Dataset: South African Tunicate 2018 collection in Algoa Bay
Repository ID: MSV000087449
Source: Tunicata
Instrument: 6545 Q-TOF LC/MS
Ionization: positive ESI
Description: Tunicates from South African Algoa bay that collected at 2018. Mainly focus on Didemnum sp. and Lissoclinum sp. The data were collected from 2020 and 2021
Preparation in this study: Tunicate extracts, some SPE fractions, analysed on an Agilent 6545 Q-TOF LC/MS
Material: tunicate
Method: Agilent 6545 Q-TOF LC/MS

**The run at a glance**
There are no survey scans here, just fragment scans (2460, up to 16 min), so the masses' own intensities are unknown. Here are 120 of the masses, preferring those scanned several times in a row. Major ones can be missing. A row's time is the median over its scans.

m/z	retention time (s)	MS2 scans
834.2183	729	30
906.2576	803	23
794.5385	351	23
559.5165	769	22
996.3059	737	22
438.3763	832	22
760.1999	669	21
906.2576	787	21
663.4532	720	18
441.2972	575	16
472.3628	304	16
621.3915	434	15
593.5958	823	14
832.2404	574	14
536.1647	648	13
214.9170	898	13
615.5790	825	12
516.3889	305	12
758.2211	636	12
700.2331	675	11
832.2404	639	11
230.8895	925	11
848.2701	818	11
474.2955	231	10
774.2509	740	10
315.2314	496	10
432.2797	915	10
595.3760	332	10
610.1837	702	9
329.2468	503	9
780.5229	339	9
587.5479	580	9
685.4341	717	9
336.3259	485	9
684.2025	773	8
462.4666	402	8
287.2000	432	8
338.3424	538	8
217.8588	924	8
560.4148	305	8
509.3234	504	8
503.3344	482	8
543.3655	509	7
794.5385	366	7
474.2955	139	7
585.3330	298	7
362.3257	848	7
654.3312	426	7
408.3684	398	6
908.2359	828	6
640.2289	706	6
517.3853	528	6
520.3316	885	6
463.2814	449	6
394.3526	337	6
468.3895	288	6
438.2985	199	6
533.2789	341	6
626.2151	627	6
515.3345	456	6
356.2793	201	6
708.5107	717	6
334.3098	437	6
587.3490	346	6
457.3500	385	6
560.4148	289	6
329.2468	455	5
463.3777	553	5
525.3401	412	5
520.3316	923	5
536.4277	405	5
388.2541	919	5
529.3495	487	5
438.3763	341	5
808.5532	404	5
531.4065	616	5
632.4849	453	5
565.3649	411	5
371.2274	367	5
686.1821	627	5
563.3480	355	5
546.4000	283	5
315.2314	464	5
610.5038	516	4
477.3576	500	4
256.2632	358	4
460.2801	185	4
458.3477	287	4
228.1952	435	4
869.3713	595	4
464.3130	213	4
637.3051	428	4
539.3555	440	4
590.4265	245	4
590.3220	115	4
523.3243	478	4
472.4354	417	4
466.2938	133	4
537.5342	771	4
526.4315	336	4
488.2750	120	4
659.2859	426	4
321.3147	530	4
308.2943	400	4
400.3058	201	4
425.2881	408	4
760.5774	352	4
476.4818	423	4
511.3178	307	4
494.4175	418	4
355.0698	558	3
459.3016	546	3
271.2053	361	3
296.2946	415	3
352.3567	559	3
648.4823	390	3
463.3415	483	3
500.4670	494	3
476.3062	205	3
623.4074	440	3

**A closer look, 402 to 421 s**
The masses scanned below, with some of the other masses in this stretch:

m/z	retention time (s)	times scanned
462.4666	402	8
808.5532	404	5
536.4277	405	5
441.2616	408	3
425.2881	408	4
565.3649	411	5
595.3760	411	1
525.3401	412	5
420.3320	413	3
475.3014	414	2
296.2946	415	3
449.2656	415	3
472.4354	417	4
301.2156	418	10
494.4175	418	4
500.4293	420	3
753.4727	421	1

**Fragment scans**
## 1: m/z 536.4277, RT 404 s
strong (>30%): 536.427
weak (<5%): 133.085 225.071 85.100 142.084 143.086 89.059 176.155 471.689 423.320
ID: Small ions: 143.086 C11H11+, 89.059 C4H9O2+, 85.100 C6H13+. Possible markers: 89.059 (polyethylene glycol unit).

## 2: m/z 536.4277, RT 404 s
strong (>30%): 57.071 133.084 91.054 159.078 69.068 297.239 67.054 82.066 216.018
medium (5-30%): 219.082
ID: Small ions: 91.054 C7H7+, 67.054 C5H7+, 57.071 C4H9+. Possible markers: 91.054 (benzyl or tropylium).

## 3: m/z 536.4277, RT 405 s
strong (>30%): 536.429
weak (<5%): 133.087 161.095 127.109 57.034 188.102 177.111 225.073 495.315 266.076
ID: Small ions: 133.087 C6H13O3+, 57.034 C3H5O+. Possible markers: 133.087 (polyethylene glycol unit).

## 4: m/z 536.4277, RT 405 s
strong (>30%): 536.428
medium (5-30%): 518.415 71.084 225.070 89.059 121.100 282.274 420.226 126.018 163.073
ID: Neutral losses: H2O to 518.415. Small ions: 126.018 C5H4NO3+, 89.059 C4H9O2+. Possible markers: 89.059 (polyethylene glycol unit).

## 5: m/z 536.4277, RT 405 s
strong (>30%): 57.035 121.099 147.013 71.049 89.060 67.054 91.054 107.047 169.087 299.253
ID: Small ions: 169.087 C9H13O3+, 91.054 C7H7+, 89.060 C4H9O2+, 67.054 C5H7+. Possible markers: 91.054 (benzyl or tropylium), 89.060 (polyethylene glycol unit).

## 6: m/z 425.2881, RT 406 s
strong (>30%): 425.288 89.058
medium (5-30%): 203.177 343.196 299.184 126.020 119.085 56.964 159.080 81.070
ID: Ion formula probably C22H42NaO6+. Another ion of the same compound would help confirm this.

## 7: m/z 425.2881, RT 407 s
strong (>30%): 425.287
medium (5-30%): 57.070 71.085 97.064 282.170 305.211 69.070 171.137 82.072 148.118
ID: Ion formula probably C22H42NaO6+. Another ion of the same compound would help confirm this.

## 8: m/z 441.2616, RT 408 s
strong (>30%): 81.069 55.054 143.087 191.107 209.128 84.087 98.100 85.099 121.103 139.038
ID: Small ions: 81.069 C6H9+, 55.054 C4H7+.

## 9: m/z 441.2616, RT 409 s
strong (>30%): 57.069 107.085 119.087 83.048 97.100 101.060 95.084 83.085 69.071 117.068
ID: Ion formula probably C22H42KO6+. Another ion of the same compound would help confirm this.

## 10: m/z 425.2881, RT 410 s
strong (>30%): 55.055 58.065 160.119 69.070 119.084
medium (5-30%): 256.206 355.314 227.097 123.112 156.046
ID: Ion formula probably C22H42NaO6+. Another ion of the same compound would help confirm this. Much of the strong signal is not assigned to this ion.

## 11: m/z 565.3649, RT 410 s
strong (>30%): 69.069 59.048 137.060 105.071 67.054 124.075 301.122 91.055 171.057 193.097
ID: Small ions: 105.071 C8H9+, 69.069 C5H9+, 67.054 C5H7+, 59.048 C3H7O+.

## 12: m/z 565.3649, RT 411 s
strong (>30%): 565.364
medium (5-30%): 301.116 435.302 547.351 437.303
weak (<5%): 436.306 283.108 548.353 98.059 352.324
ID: No annotation.

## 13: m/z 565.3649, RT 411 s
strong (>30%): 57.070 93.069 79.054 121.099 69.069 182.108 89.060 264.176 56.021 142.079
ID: Small ions: 89.060 C4H9O2+, 79.054 C6H7+, 69.069 C5H9+, 57.070 C4H9+. Possible markers: 89.060 (polyethylene glycol unit).

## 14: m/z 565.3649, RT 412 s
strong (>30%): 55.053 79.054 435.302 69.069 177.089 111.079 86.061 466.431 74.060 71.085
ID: Small ions: 86.061 C4H8NO+, 79.054 C6H7+, 74.060 C3H8NO+, 71.085 C5H11+, 69.069 C5H9+.

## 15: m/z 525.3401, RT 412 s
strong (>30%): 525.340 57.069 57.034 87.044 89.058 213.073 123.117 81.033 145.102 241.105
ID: Small ions: 145.102 C11H13+, 123.117 C9H15+, 87.044 C4H7O2+, 57.034 C3H5O+.

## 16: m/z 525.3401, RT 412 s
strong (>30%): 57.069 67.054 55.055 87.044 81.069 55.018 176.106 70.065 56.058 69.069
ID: Small ions: 87.044 C4H7O2+, 70.065 C4H8N+, 69.069 C5H9+, 67.054 C5H7+, 55.018 C3H3O+. Possible markers: 70.065 (proline immonium).

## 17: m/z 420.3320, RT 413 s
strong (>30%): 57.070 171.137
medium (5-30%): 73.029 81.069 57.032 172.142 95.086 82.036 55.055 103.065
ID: [M+NH4]+ of C22H42O6; a weak lead is Span 40, CCCCCCCCCCCCCCCC(=O)OCC(O)C1OCC(O)C1O or something close to it.
Candidates for C22H42O6 [M+NH4]+, with the chance of each: Span 40, CCCCCCCCCCCCCCCC(=O)OCC(O)C1OCC(O)C1O (34%); Triethylene glycol bis(2-ethylhexanoate), CCCCC(CC)C(=O)OCCOCCOCCOC(=O)C(CC)CCCC (19%); other (47%)

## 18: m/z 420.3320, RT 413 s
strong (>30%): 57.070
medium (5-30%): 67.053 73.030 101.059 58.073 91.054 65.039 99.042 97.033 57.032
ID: Ion formula probably C22H46NO6+.

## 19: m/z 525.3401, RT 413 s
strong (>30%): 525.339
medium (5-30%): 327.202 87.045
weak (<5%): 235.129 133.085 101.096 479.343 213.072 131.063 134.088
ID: Small ions: 101.096 C6H13O+.

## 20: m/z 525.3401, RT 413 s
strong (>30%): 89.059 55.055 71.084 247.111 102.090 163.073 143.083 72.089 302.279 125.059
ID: Small ions: 89.059 C4H9O2+, 55.055 C4H7+. Possible markers: 89.059 (polyethylene glycol unit).

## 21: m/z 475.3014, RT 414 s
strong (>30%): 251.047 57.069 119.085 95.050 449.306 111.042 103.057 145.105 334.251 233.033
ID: Small ions: 119.085 C9H11+, 95.050 C6H7O+, 57.069 C4H9+.

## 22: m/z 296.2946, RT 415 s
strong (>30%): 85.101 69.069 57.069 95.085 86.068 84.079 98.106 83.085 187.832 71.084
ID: Fragment formulas: 95.085 C7H11+, 85.101 C6H13+, 83.085 C6H11+, 69.069 C5H9+, 57.069 C4H9+. Ion formula probably C19H38NO+.

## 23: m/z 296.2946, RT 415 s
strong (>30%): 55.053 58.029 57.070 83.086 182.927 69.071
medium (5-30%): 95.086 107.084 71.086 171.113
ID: Fragment formulas: 83.086 C6H11+, 58.029 C2H4NO+, 57.070 C4H9+, 55.053 C4H7+. Ion C19H38NO+, likely [M+H]+ of C19H37NO; structure open.

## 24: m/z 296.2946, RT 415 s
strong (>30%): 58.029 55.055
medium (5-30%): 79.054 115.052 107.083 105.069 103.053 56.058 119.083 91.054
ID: Ion C19H38NO+, likely [M+H]+ of C19H37NO; structure open. A better scan would help confirm this.
Candidates for C19H37NO [M+H]+, with the chance of each: 1-isocyanatooctadecane, CCCCCCCCCCCCCCCCCCN=C=O (11%); other (89%)

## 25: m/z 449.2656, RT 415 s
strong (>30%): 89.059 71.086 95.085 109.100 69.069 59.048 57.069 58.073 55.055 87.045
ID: Small ions: 95.085 C7H11+, 89.059 C4H9O2+, 71.086 C5H11+, 59.048 C3H7O+, 57.069 C4H9+. Possible markers: 89.059 (polyethylene glycol unit).

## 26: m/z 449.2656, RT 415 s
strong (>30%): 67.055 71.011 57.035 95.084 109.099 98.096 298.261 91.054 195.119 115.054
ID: Ion formula probably C27H38NaO4+.

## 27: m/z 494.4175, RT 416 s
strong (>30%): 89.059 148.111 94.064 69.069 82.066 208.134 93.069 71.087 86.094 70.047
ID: Ion formula probably C28H57NNaO4+. Another ion of the same compound would help confirm this.

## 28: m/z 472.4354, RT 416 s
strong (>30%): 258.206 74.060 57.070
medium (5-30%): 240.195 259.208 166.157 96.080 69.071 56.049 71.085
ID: Fragment formulas: 258.206 C14H28NO3+, 240.195 C14H26NO2+, 74.060 C3H8NO+, 57.070 C4H9+. Ion formula probably C28H58NO4+.

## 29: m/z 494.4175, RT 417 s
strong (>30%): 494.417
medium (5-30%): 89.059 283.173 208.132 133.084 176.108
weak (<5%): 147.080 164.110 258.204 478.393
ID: Ion formula probably C28H57NNaO4+. Another ion of the same compound would help confirm this.

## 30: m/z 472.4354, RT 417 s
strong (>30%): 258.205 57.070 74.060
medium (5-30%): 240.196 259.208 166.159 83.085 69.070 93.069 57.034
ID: Assigned ions: 258.205 C14H28NO3+, 74.060 C3H8NO+, 57.070 C4H9+. Ion formula probably C28H58NO4+.

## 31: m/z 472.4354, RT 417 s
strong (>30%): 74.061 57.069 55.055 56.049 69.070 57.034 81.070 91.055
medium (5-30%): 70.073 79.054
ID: Ion formula probably C28H58NO4+. A better scan would help confirm this.

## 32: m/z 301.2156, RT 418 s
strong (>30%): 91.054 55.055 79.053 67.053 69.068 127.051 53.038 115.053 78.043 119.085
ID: Ion C20H29O2+, likely [M+H]+ of C20H28O2; structure open.

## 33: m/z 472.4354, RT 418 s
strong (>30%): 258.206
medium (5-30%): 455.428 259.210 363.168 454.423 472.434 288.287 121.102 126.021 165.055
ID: Neutral losses: H2O to 454.423. Ion formula probably C28H58NO4+.

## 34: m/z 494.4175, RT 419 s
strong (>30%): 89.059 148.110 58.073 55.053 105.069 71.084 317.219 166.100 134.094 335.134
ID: Ion formula probably C28H57NNaO4+. Another ion of the same compound would help confirm this.

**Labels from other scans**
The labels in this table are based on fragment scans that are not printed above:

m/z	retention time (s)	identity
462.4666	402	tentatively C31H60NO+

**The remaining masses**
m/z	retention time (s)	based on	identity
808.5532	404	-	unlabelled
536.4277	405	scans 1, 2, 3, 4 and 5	unlabelled
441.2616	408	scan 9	tentatively C22H42KO6+
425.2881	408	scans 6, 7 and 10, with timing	probably [M+Na]+ of the molecule that gives 420.3320 (tentatively Span 40 or an isomer), usually a lab contaminant
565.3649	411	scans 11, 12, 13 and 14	unlabelled
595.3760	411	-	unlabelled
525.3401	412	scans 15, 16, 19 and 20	unlabelled
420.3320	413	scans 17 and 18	tentatively Span 40 or an isomer, C22H42O6 [M+NH4]+, usually a lab contaminant
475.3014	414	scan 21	unlabelled
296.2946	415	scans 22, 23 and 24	probably C19H37NO [M+H]+
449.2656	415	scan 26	tentatively C27H38NaO4+
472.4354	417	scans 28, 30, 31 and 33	tentatively C28H58NO4+
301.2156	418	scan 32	probably C20H28O2 [M+H]+
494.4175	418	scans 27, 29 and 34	tentatively C28H57NNaO4+
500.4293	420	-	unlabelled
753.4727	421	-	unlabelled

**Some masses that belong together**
- At 413 s, 2 masses probably come from one molecule, tentatively Span 40 or an isomer (C22H42O6), usually a lab contaminant: 420.3320 [M+NH4]+ and 425.2881 [M+Na]+.